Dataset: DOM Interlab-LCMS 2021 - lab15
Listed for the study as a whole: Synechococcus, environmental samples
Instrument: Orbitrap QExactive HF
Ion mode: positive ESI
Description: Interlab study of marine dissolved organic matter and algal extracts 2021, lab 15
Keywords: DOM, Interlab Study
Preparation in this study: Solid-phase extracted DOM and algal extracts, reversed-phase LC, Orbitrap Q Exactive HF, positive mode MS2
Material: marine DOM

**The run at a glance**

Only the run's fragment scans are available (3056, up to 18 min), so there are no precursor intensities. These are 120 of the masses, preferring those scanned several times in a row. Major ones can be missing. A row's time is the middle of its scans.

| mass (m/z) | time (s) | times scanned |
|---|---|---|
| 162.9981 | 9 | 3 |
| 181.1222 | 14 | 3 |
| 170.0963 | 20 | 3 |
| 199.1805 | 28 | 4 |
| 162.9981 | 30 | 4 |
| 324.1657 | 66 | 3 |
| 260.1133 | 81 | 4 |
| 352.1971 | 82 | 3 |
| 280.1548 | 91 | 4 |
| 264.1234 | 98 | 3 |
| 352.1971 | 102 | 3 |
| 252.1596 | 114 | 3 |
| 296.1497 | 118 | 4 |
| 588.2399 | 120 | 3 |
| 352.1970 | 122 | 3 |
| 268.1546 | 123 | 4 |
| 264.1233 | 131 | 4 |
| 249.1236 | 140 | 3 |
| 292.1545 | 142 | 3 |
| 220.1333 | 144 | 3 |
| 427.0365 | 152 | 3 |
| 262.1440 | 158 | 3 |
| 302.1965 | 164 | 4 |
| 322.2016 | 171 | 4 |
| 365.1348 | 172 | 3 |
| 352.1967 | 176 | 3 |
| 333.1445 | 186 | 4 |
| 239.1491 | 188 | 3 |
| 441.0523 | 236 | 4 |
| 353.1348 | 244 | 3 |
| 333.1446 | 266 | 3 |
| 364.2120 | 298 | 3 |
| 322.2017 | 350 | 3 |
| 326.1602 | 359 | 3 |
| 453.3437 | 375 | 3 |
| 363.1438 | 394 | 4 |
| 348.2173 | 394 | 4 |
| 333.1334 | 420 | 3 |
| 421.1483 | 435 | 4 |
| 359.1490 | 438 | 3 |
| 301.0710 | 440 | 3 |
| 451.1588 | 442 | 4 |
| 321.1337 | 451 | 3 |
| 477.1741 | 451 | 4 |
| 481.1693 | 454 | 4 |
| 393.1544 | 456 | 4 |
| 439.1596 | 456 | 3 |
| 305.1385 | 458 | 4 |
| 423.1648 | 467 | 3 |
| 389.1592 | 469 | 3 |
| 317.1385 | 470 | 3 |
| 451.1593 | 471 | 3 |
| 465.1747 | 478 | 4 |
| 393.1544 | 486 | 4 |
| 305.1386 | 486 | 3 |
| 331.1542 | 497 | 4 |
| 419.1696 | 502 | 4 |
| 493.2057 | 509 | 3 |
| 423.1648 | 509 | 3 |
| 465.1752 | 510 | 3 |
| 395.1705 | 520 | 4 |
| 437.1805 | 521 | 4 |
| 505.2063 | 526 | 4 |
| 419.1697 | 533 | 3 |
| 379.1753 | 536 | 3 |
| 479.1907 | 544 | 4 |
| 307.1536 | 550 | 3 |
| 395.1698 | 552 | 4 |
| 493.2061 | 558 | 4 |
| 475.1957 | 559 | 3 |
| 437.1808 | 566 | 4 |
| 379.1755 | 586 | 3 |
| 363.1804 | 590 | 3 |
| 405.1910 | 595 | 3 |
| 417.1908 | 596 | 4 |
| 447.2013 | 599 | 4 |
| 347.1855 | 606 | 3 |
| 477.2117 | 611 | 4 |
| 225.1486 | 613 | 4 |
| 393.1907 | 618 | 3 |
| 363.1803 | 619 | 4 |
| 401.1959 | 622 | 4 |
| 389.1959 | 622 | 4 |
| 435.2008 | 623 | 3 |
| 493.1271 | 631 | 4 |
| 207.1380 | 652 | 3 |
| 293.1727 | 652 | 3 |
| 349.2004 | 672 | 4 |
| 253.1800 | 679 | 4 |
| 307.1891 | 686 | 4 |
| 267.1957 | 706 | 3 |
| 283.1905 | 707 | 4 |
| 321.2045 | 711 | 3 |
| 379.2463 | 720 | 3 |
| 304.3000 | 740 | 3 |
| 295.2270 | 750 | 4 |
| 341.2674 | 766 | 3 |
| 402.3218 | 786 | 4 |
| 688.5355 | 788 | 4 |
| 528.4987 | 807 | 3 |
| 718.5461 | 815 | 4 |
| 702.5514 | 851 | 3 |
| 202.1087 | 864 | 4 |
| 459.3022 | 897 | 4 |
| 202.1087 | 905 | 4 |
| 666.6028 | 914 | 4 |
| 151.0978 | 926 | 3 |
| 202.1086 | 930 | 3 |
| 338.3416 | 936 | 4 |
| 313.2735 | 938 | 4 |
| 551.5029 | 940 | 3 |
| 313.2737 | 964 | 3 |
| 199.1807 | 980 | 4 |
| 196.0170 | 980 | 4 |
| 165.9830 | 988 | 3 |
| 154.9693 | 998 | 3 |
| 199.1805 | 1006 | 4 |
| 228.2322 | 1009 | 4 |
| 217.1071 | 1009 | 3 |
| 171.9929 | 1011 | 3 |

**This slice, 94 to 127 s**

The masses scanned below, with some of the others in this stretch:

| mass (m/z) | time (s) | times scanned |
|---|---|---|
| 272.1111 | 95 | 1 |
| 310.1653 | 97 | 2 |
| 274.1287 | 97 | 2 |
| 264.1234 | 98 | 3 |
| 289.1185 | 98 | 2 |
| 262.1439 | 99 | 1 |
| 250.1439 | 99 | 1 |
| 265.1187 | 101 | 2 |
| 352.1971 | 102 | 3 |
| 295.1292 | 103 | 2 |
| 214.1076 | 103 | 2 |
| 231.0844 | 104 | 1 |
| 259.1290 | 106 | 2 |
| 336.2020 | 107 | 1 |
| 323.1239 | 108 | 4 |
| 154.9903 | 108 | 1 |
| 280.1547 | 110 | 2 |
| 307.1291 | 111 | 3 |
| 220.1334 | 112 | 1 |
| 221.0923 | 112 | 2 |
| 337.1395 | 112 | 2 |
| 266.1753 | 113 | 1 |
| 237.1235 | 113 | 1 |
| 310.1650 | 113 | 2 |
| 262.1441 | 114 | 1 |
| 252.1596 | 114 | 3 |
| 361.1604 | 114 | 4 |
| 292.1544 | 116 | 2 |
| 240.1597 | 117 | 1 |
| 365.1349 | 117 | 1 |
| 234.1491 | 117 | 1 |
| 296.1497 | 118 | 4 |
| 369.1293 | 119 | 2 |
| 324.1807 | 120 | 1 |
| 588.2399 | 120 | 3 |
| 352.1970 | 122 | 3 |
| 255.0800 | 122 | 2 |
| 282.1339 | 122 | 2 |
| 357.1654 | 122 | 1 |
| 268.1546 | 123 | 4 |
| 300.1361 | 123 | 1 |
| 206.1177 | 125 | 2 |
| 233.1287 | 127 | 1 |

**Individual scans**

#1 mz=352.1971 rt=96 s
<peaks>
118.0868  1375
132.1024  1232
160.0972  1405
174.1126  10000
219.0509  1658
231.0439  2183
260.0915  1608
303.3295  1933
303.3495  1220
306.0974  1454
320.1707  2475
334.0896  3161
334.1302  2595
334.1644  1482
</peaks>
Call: Neutral losses: CH4O to 320.1707. Ion C15H30NO8+, likely [M+H]+ of C15H29NO8; structure open. This scan alone may not settle the call. Estimated probability 0.73.

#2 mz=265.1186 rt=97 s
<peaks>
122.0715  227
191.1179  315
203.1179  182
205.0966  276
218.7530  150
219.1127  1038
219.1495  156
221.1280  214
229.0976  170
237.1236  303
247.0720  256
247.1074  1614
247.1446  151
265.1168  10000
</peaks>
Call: Neutral losses: CO to 237.1236, 2 H2O to 229.0976, CH2O2 to 219.1127, C2H2O3 to 191.1179. Low-mass fragments fit 122.0715 C6H8N3+.

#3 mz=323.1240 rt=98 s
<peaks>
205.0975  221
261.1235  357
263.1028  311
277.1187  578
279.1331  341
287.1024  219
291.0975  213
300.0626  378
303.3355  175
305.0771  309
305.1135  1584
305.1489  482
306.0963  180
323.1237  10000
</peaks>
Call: Peaks explained: 305.1135 C15H17N2O5+, 291.0975 C14H15N2O5+, 277.1187 C14H17N2O4+, 263.1028 C13H15N2O4+, 261.1235 C14H17N2O3+, 205.0975 C11H13N2O2+. Ion formula C15H19N2O6+; adduct and structure open. Estimated probability 1.00.

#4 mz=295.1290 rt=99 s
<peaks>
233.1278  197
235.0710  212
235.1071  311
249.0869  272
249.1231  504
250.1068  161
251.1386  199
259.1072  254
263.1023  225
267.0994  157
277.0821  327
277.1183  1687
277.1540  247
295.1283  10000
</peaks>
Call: Neutral losses: H2O to 277.1183, CH2O2 to 249.1231, C2H6O to 249.0869. Ion formula C14H19N2O5+; adduct and structure open.

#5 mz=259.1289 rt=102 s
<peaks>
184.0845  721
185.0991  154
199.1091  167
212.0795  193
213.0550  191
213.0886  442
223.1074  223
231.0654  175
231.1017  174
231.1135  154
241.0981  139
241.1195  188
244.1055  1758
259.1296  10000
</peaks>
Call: Neutral losses: H2O to 241.1195, 2 H2O to 223.1074, C2H6O to 213.0886. Ion formula probably C11H19N2O5+. This scan alone may not settle the call. Estimated probability 0.80.

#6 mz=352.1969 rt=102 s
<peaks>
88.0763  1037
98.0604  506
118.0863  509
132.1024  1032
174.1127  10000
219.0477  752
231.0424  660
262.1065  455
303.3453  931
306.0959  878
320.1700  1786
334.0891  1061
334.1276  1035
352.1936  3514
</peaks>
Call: Ion C15H30NO8+, likely [M+H]+ of C15H29NO8; structure open. Estimated probability 0.76.

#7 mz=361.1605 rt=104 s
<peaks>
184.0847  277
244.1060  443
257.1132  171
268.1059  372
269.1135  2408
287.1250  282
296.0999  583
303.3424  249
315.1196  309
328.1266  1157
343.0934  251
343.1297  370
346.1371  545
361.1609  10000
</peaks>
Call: Ion C15H25N2O8+, likely [M+H]+ of C15H24N2O8; structure open. Estimated probability 0.93.

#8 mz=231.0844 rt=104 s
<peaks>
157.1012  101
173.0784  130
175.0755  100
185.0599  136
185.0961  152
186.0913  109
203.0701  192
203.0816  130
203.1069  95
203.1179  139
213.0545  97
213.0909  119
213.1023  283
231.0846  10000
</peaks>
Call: Low-mass fragments fit 157.1012 C12H13+.

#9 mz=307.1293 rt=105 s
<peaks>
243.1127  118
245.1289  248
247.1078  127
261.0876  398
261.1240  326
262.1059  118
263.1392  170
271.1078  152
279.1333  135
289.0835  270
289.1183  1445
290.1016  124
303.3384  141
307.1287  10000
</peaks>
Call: Assigned product ions: 289.1183 C15H17N2O4+, 271.1078 C15H15N2O3+, 263.1392 C14H19N2O3+, 261.1240 C14H17N2O3+, 261.0876 C13H13N2O4+, 245.1289 C14H17N2O2+. Ion formula C15H19N2O5+; adduct and structure open. Estimated probability 0.99.

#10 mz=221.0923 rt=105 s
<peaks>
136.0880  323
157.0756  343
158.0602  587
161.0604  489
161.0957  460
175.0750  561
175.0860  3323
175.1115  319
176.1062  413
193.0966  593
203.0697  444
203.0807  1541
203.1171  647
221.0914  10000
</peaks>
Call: Neutral losses: CH2O2 + H2O to 157.0756. Ion formula C11H13N2O3+; adduct and structure open. This scan alone may not settle the call.

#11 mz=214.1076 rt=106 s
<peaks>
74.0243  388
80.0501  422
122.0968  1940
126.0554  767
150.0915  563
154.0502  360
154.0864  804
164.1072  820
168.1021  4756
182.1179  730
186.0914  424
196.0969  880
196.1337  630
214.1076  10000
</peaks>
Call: Fragments: 196.0969 C10H14NO3+, 168.1021 C9H14NO2+, 154.0864 C8H12NO2+, 122.0968 C8H12N+. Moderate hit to kainic acid, C=C(C)C1CNC(C(=O)O)C1CC(=O)O; C10H15NO4 as [M+H]+. The formula is firmer than the structure.

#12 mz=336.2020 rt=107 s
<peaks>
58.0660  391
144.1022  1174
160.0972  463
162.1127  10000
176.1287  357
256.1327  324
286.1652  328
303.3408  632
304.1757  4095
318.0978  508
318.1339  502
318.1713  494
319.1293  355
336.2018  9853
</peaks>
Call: Neutral losses: CH4O to 304.1757. Assigned product ions: 304.1757 C14H26NO6+, 162.1127 C7H16NO3+. Ion formula probably C15H30NO7+. Estimated probability 0.78.

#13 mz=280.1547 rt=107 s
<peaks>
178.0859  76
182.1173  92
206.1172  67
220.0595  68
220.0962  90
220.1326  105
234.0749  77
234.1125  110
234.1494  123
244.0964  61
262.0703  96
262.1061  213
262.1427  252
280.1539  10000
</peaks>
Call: Neutral losses: CH2O2 to 234.1494, C2H6O to 234.1125. Ion formula C15H22NO4+; adduct and structure open. This scan alone may not settle the call.

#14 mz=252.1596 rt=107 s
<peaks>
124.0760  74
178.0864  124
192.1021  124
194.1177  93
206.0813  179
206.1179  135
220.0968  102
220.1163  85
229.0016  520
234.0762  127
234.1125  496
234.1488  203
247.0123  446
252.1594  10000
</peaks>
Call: Neutral losses: H2O to 234.1488, C2H6O to 206.1179. Ion formula probably C14H22NO3+.

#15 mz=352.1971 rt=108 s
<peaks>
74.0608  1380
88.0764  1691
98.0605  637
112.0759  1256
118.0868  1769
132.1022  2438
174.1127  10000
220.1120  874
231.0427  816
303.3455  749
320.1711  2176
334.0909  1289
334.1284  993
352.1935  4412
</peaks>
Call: Neutral losses: CH4O to 320.1711. Assigned ions: 174.1127 C8H16NO3+, 132.1022 C6H14NO2+. Ion C15H30NO8+, likely [M+H]+ of C15H29NO8; structure open. Estimated probability 0.76.

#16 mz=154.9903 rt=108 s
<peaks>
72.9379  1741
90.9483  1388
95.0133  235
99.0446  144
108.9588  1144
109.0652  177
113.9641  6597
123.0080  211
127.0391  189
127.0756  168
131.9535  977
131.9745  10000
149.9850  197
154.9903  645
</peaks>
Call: Reads as inorganic or metal-containing ion. Estimated probability 0.80.

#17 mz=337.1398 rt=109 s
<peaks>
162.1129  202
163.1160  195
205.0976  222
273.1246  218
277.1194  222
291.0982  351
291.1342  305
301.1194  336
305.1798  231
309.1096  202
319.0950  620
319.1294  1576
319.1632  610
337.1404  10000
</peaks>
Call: Neutral losses: H2O to 319.1294, 2 H2O to 301.1194, CH2O2 to 291.1342, C2H6O to 291.0982. Ion formula probably C16H21N2O6+. Estimated probability 0.85.

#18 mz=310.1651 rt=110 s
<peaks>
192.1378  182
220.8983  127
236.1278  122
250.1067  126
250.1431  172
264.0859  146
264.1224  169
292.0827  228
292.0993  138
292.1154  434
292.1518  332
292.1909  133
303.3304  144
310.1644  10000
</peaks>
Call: Ion formula probably C16H24NO5+. Another ion of the same compound would help confirm this.

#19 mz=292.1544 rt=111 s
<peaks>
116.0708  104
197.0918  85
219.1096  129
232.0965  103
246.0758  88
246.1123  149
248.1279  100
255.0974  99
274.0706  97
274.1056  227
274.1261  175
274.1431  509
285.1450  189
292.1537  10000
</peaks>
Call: Neutral losses: C2H6O to 246.1123. Ion C16H22NO4+, likely [M+H]+ of C16H21NO4; structure open.

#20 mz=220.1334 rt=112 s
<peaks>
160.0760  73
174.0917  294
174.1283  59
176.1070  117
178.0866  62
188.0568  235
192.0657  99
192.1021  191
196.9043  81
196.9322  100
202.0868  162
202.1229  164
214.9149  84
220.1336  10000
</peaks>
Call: Neutral losses: H2O to 202.1229, C2H4 to 192.1021, C3H6 to 178.0866, C2H6O to 174.0917. Assigned product ions: 202.1229 C13H16NO+, 192.1021 C11H14NO2+, 178.0866 C10H12NO2+, 176.1070 C11H14NO+, 174.0917 C11H12NO+, 160.0760 C10H10NO+. Ion C13H18NO2+, likely [M+H]+ of C13H17NO2; structure open. Estimated probability 0.73.

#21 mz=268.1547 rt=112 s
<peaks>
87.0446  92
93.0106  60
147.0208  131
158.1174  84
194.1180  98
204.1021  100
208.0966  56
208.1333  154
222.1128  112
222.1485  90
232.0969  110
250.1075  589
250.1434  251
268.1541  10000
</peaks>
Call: Neutral losses: C2H6O to 222.1128, C2H4O2 to 208.1333. Fragment formulas: 222.1128 C12H16NO3+, 208.1333 C12H18NO2+, 204.1021 C12H14NO2+, 194.1180 C11H16NO2+, 158.1174 C8H16NO2+, 87.0446 C4H7O2+. Ion formula probably C14H22NO4+.

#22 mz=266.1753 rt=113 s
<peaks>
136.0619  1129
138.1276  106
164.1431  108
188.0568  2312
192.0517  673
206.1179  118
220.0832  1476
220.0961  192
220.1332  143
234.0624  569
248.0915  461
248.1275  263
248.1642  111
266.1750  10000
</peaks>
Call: Ion formula probably C15H24NO3+. This spectrum alone may not be enough to confirm it.

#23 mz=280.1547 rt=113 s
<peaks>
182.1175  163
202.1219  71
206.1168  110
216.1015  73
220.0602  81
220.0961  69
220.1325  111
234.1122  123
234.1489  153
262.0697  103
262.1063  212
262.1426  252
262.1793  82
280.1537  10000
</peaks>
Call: Neutral losses: CH2O2 to 234.1489. Ion formula C15H22NO4+; adduct and structure open. This scan alone may not settle the call.

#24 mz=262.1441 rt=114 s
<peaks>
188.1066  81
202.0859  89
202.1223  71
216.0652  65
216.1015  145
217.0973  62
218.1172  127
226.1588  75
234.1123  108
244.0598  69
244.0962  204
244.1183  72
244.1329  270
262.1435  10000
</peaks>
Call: Neutral losses: C2H4 to 234.1123. Ion formula C15H20NO3+; adduct and structure open. Another ion of the same compound would help confirm this.

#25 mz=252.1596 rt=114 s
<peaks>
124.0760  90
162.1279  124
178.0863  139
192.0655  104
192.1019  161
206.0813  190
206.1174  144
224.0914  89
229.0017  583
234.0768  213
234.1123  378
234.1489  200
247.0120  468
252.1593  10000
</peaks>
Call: Neutral losses: H2O to 234.1489, C2H6O to 206.1174. Ion formula probably C14H22NO3+.

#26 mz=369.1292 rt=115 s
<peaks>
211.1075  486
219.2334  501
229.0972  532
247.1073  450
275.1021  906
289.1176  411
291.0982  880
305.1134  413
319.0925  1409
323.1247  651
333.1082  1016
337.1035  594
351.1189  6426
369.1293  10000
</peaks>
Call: Neutral losses: H2O to 351.1189, 2 H2O to 333.1082, CH2O2 to 323.1247. Ion C16H21N2O8+, likely [M+H]+ of C16H20N2O8; structure open. Estimated probability 0.83.

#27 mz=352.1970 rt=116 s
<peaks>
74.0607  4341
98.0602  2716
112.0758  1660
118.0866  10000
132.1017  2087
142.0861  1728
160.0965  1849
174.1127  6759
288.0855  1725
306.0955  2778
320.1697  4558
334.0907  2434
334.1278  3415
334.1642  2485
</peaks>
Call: Ion C15H30NO8+, likely [M+H]+ of C15H29NO8; structure open. This scan alone may not settle the call. Estimated probability 0.73.

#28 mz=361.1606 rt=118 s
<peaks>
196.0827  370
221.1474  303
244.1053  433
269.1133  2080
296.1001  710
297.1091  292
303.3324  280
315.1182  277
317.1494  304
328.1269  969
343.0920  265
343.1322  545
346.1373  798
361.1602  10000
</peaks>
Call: Assigned ions: 269.1133 C12H17N2O5+, 196.0827 C6H14NO6+. Ion C15H25N2O8+, likely [M+H]+ of C15H24N2O8; structure open. Estimated probability 0.89.

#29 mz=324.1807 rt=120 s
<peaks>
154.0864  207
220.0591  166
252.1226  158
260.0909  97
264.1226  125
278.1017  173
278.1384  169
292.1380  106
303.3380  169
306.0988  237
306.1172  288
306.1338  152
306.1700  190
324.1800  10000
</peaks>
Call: Neutral losses: H2O to 306.1700. Ion formula probably C17H26NO5+.

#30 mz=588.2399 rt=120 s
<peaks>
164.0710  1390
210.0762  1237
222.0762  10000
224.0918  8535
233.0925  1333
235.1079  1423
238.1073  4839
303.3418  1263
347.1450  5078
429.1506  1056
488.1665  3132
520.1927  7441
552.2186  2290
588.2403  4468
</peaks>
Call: Formula candidates: C25H38N3O13+ 0.09.

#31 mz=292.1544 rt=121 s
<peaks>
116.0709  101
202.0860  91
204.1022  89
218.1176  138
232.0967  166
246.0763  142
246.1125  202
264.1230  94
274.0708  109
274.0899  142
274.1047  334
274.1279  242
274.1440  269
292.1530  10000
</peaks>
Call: Neutral losses: H2O to 274.1440, C2H4 to 264.1230, C2H6O to 246.1125. Low-mass fragments fit 116.0709 C5H10NO2+.

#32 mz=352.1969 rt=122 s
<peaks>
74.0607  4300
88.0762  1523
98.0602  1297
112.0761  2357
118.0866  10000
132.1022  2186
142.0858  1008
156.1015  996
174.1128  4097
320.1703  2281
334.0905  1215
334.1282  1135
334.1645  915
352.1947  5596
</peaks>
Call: Ion C15H30NO8+, likely [M+H]+ of C15H29NO8; structure open. This scan alone may not settle the call. Estimated probability 0.88.

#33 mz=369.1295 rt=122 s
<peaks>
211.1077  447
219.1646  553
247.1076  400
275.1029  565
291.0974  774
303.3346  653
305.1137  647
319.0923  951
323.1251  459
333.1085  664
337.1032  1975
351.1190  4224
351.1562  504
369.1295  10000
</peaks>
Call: Neutral losses: H2O to 351.1190, CH4O to 337.1032, 2 H2O to 333.1085, CH2O2 + H2O to 305.1137. Ion C16H21N2O8+, likely [M+H]+ of C16H20N2O8; structure open. Estimated probability 0.82.

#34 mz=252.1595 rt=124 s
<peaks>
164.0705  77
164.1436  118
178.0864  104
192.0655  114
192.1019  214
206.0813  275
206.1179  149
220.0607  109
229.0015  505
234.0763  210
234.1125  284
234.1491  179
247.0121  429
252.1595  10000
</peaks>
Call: Neutral losses: H2O to 234.1491, C2H6O to 206.1179. Ion formula probably C14H22NO3+.

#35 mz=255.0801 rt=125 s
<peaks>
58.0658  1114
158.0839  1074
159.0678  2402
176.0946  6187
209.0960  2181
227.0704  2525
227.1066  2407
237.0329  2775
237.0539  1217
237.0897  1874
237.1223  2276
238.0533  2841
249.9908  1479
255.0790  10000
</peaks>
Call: Neutral losses: NH3 to 238.0533. Ion formula C11H15N2O3S+; adduct and structure open.

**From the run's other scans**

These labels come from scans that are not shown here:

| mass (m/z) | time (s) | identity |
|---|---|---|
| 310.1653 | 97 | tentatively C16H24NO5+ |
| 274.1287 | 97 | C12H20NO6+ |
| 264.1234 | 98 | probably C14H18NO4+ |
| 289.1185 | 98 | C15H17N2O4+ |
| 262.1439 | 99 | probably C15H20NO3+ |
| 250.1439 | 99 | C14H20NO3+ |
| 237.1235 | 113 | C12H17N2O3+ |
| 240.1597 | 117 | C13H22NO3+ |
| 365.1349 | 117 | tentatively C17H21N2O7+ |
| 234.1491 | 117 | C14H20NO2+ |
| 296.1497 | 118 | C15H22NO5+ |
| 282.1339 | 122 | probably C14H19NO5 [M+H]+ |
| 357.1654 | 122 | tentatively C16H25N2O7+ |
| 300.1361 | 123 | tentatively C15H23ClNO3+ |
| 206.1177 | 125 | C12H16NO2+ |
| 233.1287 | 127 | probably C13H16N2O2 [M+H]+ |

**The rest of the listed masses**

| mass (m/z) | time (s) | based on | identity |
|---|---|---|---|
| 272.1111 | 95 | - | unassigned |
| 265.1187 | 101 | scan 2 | unassigned |
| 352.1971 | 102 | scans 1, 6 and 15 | probably C15H29NO8 [M+H]+ |
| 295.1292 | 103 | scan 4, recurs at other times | probably C14H19N2O5+ (perhaps background, or a peak's tail) |
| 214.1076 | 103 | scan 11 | tentatively kainic acid or an isomer, C10H15NO4 [M+H]+ |
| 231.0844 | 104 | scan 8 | unassigned |
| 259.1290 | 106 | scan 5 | tentatively C11H19N2O5+ |
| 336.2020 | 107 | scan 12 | tentatively C15H30NO7+ |
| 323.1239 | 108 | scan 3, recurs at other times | C15H19N2O6+ (perhaps background, or a peak's tail) |
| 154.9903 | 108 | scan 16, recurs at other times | probably an inorganic or metal-containing ion (perhaps background, or a peak's tail) |
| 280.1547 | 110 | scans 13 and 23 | probably C15H22NO4+ |
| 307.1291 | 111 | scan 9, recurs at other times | C15H19N2O5+ (perhaps background, or a peak's tail) |
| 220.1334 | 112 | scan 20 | probably C13H17NO2 [M+H]+ |
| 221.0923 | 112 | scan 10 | probably C11H13N2O3+ |
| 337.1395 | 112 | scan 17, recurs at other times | tentatively C16H21N2O6+ (perhaps background, or a peak's tail) |
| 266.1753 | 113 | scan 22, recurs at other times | tentatively C15H24NO3+ (perhaps background, or a peak's tail) |
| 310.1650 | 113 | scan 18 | tentatively C16H24NO5+ |
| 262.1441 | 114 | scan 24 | probably C15H20NO3+ |
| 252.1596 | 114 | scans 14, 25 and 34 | tentatively C14H22NO3+ |
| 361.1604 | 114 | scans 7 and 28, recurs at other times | probably C15H24N2O8 [M+H]+ (perhaps background, or a peak's tail) |
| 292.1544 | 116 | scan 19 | probably C16H21NO4 [M+H]+ |
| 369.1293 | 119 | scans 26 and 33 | probably C16H20N2O8 [M+H]+ |
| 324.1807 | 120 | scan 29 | tentatively C17H26NO5+ |
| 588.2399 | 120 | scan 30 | unassigned |
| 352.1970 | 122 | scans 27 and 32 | probably C15H29NO8 [M+H]+ |
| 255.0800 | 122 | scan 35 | probably C11H15N2O3S+ |
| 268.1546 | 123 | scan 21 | tentatively C14H22NO4+ |